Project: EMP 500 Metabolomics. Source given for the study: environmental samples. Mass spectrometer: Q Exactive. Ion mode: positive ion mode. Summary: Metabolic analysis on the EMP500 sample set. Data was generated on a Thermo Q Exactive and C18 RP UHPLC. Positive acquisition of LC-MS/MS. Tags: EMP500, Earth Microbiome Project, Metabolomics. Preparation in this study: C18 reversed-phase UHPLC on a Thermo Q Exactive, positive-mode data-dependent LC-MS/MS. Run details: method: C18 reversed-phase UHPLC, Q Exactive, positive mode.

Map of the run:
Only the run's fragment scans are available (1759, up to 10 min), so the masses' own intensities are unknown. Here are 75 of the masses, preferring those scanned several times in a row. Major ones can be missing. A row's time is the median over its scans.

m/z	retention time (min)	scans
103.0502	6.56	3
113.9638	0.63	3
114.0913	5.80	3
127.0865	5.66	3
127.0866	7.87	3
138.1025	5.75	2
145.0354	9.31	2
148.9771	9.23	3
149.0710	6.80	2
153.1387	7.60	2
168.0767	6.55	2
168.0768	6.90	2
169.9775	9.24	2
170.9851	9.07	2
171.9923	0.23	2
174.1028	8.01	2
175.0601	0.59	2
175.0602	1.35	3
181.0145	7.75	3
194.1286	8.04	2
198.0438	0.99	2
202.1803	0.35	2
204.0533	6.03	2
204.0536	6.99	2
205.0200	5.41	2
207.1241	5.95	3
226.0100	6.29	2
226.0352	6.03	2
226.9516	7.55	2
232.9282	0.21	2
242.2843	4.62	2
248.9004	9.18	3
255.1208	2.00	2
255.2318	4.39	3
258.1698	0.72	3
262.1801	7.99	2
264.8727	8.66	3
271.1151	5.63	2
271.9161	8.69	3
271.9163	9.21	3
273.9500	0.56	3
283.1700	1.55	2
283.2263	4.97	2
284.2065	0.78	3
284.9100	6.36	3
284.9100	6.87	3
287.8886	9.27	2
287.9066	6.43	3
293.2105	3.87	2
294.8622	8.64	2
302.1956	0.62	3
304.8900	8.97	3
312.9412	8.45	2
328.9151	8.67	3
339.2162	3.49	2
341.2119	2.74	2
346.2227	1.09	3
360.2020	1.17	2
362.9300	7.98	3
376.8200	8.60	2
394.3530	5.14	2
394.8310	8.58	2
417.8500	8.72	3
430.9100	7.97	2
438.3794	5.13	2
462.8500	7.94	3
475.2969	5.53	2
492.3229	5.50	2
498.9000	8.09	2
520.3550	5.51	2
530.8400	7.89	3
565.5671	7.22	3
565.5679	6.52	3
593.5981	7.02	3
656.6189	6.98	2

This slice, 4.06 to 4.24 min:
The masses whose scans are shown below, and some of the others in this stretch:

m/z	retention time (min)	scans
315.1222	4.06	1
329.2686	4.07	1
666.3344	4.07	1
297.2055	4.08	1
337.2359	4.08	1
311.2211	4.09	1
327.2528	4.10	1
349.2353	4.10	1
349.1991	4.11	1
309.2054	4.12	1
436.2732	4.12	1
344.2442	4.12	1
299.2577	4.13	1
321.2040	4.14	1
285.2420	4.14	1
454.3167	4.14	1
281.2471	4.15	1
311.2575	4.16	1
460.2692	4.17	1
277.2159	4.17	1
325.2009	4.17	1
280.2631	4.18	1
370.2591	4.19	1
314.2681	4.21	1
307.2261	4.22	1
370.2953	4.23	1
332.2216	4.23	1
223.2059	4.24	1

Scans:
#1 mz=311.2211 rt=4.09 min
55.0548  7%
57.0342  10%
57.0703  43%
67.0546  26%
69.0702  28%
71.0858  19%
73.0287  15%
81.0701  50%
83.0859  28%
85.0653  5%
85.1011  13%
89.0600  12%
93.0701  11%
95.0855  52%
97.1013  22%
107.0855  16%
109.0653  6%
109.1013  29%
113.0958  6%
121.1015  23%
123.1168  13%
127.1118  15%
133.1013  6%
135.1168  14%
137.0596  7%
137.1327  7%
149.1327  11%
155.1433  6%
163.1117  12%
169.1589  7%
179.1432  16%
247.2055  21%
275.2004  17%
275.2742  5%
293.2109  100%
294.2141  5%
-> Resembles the [M+H-H2O]+ spectrum of 8-hydroxy-8-(3-octyloxiran-2-yl)octanoic acid (CCCCCCCCC1OC1C(O)CCCCCCC(=O)O, m/z 297.2424); the precursor differs by +O -H2. (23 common, 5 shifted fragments) That gives C18H31O4+. The scaffold is a hypothesis.
Peak assignments: 55.0548 = C4H7+; 57.0703 = C4H9+; 67.0546 = C5H7+; 69.0702 = C5H9+; 71.0858 = C5H11+; 81.0701 = C6H9+; 83.0859 = C6H11+; 85.0653 = C5H9O+; 85.1011 = C6H13+; 93.0701 = C7H9+; 95.0855 = C7H11+; 97.1013 = C7H13+; 107.0855 = C8H11+; 109.0653 = C7H9O+; 109.1013 = C8H13+; 121.1015 = C9H13+ (C9H18O4 lost); 123.1168 = C9H15+ (C9H16O4 lost); 135.1168 = C10H15+ (C8H16O4 lost); 137.0596 = C8H9O2+ (C10H22O2 lost); 137.1327 = C10H17+ (C8H14O4 lost); 149.1327 = C11H17+ (C7H14O4 lost); 155.1433 = C10H19O+ (C8H12O3 lost); 163.1117 = C11H15O+ (C7H16O3 lost); 179.1432 = C12H19O+ (C6H12O3 lost); 247.2055 = C17H27O+ (CH2O2 + H2O lost); 275.2004 = C18H27O2+ (2 H2O lost); 293.2109 = C18H29O3+ (H2O lost)

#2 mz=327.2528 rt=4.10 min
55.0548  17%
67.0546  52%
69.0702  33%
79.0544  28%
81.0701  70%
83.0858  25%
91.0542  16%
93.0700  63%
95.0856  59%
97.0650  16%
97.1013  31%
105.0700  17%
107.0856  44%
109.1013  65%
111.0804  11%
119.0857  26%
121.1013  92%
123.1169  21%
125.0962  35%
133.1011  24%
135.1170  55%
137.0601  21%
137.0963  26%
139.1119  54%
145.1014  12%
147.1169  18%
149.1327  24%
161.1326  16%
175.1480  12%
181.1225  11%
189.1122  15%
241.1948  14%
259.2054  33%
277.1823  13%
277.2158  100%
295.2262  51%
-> The ion is C19H35O4+. Confidence 1.00.
Peak assignments: 55.0548 = C4H7+; 67.0546 = C5H7+; 69.0702 = C5H9+; 79.0544 = C6H7+; 81.0701 = C6H9+; 83.0858 = C6H11+; 91.0542 = C7H7+; 93.0700 = C7H9+; 95.0856 = C7H11+; 97.0650 = C6H9O+; 97.1013 = C7H13+; 105.0700 = C8H9+; 107.0856 = C8H11+; 109.1013 = C8H13+; 111.0804 = C7H11O+; 119.0857 = C9H11+; 121.1013 = C9H13+; 123.1169 = C9H15+; 125.0962 = C8H13O+; 133.1011 = C10H13+; 135.1170 = C10H15+ (C9H20O4 lost); 137.0601 = C8H9O2+; 137.0963 = C9H13O+ (C10H22O3 lost); 139.1119 = C9H15O+ (C10H20O3 lost); 145.1014 = C11H13+; 147.1169 = C11H15+; 149.1327 = C11H17+ (C8H18O4 lost); 161.1326 = C12H17+; 175.1480 = C13H19+; 181.1225 = C11H17O2+ (C8H18O2 lost); 189.1122 = C9H17O4+ (C10H18 lost); 241.1948 = C18H25+; 259.2054 = C18H27O+; 277.2158 = C18H29O2+; 295.2262 = C18H31O3+ (CH4O lost)

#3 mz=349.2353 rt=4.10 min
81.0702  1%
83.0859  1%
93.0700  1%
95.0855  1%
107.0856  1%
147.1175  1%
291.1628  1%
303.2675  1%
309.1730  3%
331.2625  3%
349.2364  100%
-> The ion is C21H33O4+. A better scan would help confirm this.

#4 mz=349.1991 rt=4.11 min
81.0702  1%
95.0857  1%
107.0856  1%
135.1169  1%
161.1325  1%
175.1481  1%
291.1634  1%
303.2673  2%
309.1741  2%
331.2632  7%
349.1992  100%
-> Ion formula probably C20H29O5+. This ion alone may not settle the call.

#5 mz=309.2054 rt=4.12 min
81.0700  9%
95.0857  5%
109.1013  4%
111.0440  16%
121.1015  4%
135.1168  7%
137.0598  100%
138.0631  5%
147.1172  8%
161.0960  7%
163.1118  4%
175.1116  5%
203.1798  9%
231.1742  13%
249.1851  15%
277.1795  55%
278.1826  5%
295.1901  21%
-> Ion C18H29O4+, likely [M+H]+ of C18H28O4; structure open. Confidence 0.80.
Peak assignments: 81.0700 = C6H9+; 95.0857 = C7H11+; 109.1013 = C8H13+; 111.0440 = C6H7O2+ (C12H22O2 lost); 121.1015 = C9H13+ (C9H16O4 lost); 135.1168 = C10H15+ (C8H14O4 lost); 137.0598 = C8H9O2+ (C10H20O2 lost); 147.1172 = C11H15+ (C7H14O4 lost); 161.0960 = C11H13O+ (C7H16O3 lost); 163.1118 = C11H15O+ (C7H14O3 lost); 175.1116 = C12H15O+ (C6H14O3 lost); 203.1798 = C15H23+ (C3H6O4 lost); 231.1742 = C16H23O+ (C2H6O3 lost); 249.1851 = C16H25O2+ (C2H4O2 lost); 277.1795 = C17H25O3+ (CH4O lost); 295.1901 = C17H27O4+ (CH2 lost)

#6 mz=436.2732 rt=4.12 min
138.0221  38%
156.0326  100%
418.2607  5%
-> Ion formula probably C21H42NO6S+. Confidence 0.60.
Peak assignments: 138.0221 = C3H8NO3S+; 156.0326 = C3H10NO4S+; 418.2607 = C21H40NO5S+ (H2O lost)

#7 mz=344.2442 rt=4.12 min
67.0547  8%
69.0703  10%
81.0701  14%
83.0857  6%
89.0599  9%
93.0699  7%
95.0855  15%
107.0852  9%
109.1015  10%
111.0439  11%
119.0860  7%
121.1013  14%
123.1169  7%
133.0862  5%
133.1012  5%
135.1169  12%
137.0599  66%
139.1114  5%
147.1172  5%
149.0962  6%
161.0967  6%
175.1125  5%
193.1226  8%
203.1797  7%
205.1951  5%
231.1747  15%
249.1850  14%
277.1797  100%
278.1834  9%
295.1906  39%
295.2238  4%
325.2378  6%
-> Ion C18H34NO5+, likely [M+NH4]+ of C18H30O5; structure open. Confidence 0.96.
Ranked candidates for C18H30O5 [M+NH4]+: 11-(2-methoxy-3,4-dimethyl-5-oxofuran-2-yl)undecanoic acid, COC1(CCCCCCCCCCC(=O)O)OC(=O)C(C)=C1C: 0.21; COC(=O)CCCCCCCCCCC1(O)OC(=O)C(C)=C1C: 0.05; methyl 13-oxo-13-(2-oxooxolan-3-yl)tridecanoate, COC(=O)CCCCCCCCCCCC(=O)C1CCOC1=O: 0.04; other: 0.70
Peak assignments: 67.0547 = C5H7+; 69.0703 = C5H9+; 81.0701 = C6H9+; 83.0857 = C6H11+; 93.0699 = C7H9+; 95.0855 = C7H11+; 107.0852 = C8H11+; 109.1015 = C8H13+; 111.0439 = C6H7O2+; 119.0860 = C9H11+; 121.1013 = C9H13+; 123.1169 = C9H15+; 133.1012 = C10H13+; 135.1169 = C10H15+; 137.0599 = C8H9O2+; 139.1114 = C9H15O+; 147.1172 = C11H15+; 149.0962 = C10H13O+; 161.0967 = C11H13O+; 175.1125 = C12H15O+; 203.1797 = C15H23+; 205.1951 = C15H25+ (C3H9NO5 lost); 231.1747 = C16H23O+; 249.1850 = C16H25O2+; 277.1797 = C17H25O3+; 295.1906 = C17H27O4+

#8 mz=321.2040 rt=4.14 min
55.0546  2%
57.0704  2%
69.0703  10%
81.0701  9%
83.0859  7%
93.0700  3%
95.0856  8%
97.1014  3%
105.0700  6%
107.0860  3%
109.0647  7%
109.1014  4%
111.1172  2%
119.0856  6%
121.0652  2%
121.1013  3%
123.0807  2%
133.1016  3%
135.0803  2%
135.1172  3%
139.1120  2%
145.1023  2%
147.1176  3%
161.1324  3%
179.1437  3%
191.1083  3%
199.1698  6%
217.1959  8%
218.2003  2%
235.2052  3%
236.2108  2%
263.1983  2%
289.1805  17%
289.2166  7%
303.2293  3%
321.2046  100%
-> Ion C19H29O4+, likely [M+H]+ of C19H28O4; structure open. A better scan would help confirm this. Confidence 0.71.
Peak assignments: 55.0546 = C4H7+; 57.0704 = C4H9+; 69.0703 = C5H9+; 81.0701 = C6H9+; 83.0859 = C6H11+; 93.0700 = C7H9+; 95.0856 = C7H11+; 97.1014 = C7H13+; 105.0700 = C8H9+; 107.0860 = C8H11+; 109.0647 = C7H9O+; 109.1014 = C8H13+; 111.1172 = C8H15+; 119.0856 = C9H11+; 121.0652 = C8H9O+; 121.1013 = C9H13+; 123.0807 = C8H11O+ (C11H18O3 lost); 133.1016 = C10H13+ (C9H16O4 lost); 135.0803 = C9H11O+ (C10H18O3 lost); 135.1172 = C10H15+ (C9H14O4 lost); 139.1120 = C9H15O+ (C10H14O3 lost); 145.1023 = C11H13+ (C8H16O4 lost); 147.1176 = C11H15+ (C8H14O4 lost); 161.1324 = C12H17+ (C7H12O4 lost); 179.1437 = C12H19O+ (C7H10O3 lost); 199.1698 = C12H23O2+ (C7H6O2 lost); 217.1959 = C16H25+ (C3H4O4 lost); 235.2052 = C16H27O+ (C3H2O3 lost); 289.1805 = C18H25O3+ (CH4O lost); 321.2046 = C19H29O4+ precursor

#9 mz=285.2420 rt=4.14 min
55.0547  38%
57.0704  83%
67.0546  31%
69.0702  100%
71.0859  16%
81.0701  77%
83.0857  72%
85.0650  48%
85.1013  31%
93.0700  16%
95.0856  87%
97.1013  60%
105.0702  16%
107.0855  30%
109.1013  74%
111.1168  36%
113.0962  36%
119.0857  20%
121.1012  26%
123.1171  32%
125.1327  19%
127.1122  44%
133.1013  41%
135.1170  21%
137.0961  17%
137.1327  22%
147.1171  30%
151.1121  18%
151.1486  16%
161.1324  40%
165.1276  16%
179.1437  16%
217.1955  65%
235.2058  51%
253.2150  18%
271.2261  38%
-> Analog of Methyl 12-hydroxyoctadecanoate (CCCCCCC(O)CCCCCCCCCCC(=O)OC); mass difference -30.0470, -C2H6. (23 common, 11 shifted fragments) That gives C17H32O3 ([M+H]+). Treat the relationship as a lead only.
Peak assignments: 55.0547 = C4H7+; 57.0704 = C4H9+; 67.0546 = C5H7+; 69.0702 = C5H9+; 71.0859 = C5H11+; 81.0701 = C6H9+; 83.0857 = C6H11+; 85.0650 = C5H9O+; 85.1013 = C6H13+; 93.0700 = C7H9+; 95.0856 = C7H11+ (C10H22O3 lost); 97.1013 = C7H13+ (C10H20O3 lost); 105.0702 = C8H9+; 107.0855 = C8H11+; 109.1013 = C8H13+ (C9H20O3 lost); 111.1168 = C8H15+ (C9H18O3 lost); 119.0857 = C9H11+; 121.1012 = C9H13+; 123.1171 = C9H15+ (C8H18O3 lost); 125.1327 = C9H17+ (C8H16O3 lost); 133.1013 = C10H13+; 135.1170 = C10H15+; 137.0961 = C9H13O+; 137.1327 = C10H17+ (C7H16O3 lost); 147.1171 = C11H15+; 151.1121 = C10H15O+; 151.1486 = C11H19+ (C6H14O3 lost); 217.1955 = C16H25+; 235.2058 = C16H27O+

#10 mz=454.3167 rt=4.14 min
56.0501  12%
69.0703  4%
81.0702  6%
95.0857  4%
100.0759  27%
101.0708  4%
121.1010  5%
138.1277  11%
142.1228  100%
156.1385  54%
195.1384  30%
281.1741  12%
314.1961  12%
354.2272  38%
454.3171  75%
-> Ion C25H44NO6+, likely [M+H]+ of C25H43NO6; structure open. Confidence 0.76.
Peak assignments: 56.0501 = C3H6N+; 69.0703 = C5H9+; 81.0702 = C6H9+; 95.0857 = C7H11+; 100.0759 = C5H10NO+; 121.1010 = C9H13+; 138.1277 = C9H16N+; 142.1228 = C8H16NO+; 156.1385 = C9H18NO+; 195.1384 = C12H19O2+; 281.1741 = C16H25O4+ (C9H19NO2 lost); 314.1961 = C16H28NO5+ (C9H16O lost); 354.2272 = C19H32NO5+ (C6H12O lost); 454.3171 = C25H44NO6+ precursor

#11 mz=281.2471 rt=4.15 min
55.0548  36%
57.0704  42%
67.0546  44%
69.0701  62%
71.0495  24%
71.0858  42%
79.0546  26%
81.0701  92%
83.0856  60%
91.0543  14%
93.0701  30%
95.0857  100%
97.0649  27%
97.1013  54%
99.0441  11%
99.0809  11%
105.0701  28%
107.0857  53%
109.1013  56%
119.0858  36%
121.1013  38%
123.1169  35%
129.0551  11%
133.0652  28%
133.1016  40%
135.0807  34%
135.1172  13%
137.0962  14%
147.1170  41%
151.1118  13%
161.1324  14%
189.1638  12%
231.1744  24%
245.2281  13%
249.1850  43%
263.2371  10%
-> The ion is C18H33O2+. Confidence 1.00.
Peak assignments: 55.0548 = C4H7+; 57.0704 = C4H9+; 67.0546 = C5H7+; 69.0701 = C5H9+; 71.0495 = C4H7O+; 71.0858 = C5H11+; 79.0546 = C6H7+; 81.0701 = C6H9+; 83.0856 = C6H11+ (C12H22O2 lost); 91.0543 = C7H7+; 93.0701 = C7H9+ (C11H24O2 lost); 95.0857 = C7H11+ (C11H22O2 lost); 97.0649 = C6H9O+ (C12H24O lost); 97.1013 = C7H13+ (C11H20O2 lost); 99.0441 = C5H7O2+ (C13H26 lost); 99.0809 = C6H11O+ (C12H22O lost); 105.0701 = C8H9+; 107.0857 = C8H11+ (C10H22O2 lost); 109.1013 = C8H13+ (C10H20O2 lost); 119.0858 = C9H11+; 121.1013 = C9H13+ (C9H20O2 lost); 123.1169 = C9H15+ (C9H18O2 lost); 133.1016 = C10H13+; 135.0807 = C9H11O+; 135.1172 = C10H15+ (C8H18O2 lost); 137.0962 = C9H13O+ (C9H20O lost); 147.1170 = C11H15+; 151.1118 = C10H15O+ (C8H18O lost); 245.2281 = C18H29+ (2 H2O lost); 263.2371 = C18H31O+ (H2O lost)

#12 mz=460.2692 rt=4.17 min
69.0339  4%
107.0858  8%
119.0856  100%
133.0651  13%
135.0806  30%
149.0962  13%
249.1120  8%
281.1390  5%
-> Ion formula probably C26H38NO6+. A better scan would help confirm this. Confidence 0.82.
Peak assignments: 69.0339 = C4H5O+; 107.0858 = C8H11+; 119.0856 = C9H11+; 133.0651 = C9H9O+; 135.0806 = C9H11O+; 149.0962 = C10H13O+; 249.1120 = C14H17O4+; 281.1390 = C15H21O5+ (C11H17NO lost)

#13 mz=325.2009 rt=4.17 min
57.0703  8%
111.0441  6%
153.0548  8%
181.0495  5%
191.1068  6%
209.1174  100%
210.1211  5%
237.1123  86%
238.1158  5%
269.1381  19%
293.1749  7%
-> Ion C18H29O5+, likely [M+H]+ of C18H28O5; structure open. Confidence 0.84.
Peak assignments: 57.0703 = C4H9+; 111.0441 = C6H7O2+; 153.0548 = C8H9O3+ (C10H20O2 lost); 181.0495 = C9H9O4+ (C9H20O lost); 191.1068 = C12H15O2+ (C6H14O3 lost); 209.1174 = C12H17O3+ (C6H12O2 lost); 237.1123 = C13H17O4+ (C5H12O lost); 269.1381 = C14H21O5+ (C4H8 lost); 293.1749 = C17H25O4+ (CH4O lost)

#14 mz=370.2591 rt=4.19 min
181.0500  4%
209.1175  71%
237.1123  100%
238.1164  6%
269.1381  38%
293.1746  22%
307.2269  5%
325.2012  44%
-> Ion formula probably C20H36NO5+. Confidence 0.60.
Peak assignments: 181.0500 = C9H9O4+; 209.1175 = C12H17O3+ (C8H19NO2 lost); 269.1381 = C14H21O5+ (C6H15N lost); 293.1746 = C17H25O4+; 307.2269 = C19H31O3+ (CH5NO2 lost); 325.2012 = C18H29O5+ (C2H7N lost)

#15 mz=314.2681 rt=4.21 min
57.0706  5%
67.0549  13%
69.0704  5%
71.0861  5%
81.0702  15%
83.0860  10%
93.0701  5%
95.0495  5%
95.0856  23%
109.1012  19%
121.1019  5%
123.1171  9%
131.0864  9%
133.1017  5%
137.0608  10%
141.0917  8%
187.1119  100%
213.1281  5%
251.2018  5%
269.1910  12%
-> The ion is C18H36NO3+. Much of the strong signal is not assigned to this ion.

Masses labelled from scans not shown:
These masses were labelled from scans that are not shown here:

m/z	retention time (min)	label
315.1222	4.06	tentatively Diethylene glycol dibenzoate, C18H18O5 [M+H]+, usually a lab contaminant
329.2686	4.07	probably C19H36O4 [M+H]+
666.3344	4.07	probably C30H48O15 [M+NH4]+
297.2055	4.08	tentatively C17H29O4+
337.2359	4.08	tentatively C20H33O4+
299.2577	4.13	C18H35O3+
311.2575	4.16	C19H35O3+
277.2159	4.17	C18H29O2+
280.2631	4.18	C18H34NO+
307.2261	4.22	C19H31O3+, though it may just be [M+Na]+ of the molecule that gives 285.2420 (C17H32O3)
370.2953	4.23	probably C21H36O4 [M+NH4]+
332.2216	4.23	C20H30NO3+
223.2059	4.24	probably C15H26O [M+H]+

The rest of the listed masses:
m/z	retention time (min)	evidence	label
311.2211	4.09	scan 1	C18H31O4+
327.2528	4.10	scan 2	C19H35O4+
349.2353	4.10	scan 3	probably C21H33O4+
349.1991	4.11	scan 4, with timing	tentatively C20H29O5+, though it may just be [M+Na]+ of the molecule that gives 344.2442 (C18H30O5)
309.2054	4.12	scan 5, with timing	probably [M+H-H2O]+ of the molecule that gives 344.2442 (C18H30O5)
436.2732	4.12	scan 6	tentatively C21H42NO6S+
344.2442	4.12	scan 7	probably C18H30O5 [M+NH4]+
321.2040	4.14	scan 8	probably C19H28O4 [M+H]+
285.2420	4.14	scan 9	probably C17H32O3 [M+H]+
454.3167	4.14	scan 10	probably C25H43NO6 [M+H]+
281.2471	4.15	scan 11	C18H33O2+
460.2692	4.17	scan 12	tentatively C26H38NO6+
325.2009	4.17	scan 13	probably C18H28O5 [M+H]+
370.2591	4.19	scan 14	tentatively C20H36NO5+
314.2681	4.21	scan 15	probably C18H36NO3+ (the spectrum may be mixed)

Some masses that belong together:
- At 4.12 min, 2 masses probably come from one molecule, C18H30O5: 344.2442 [M+NH4]+ and 309.2054 [M+H-H2O]+.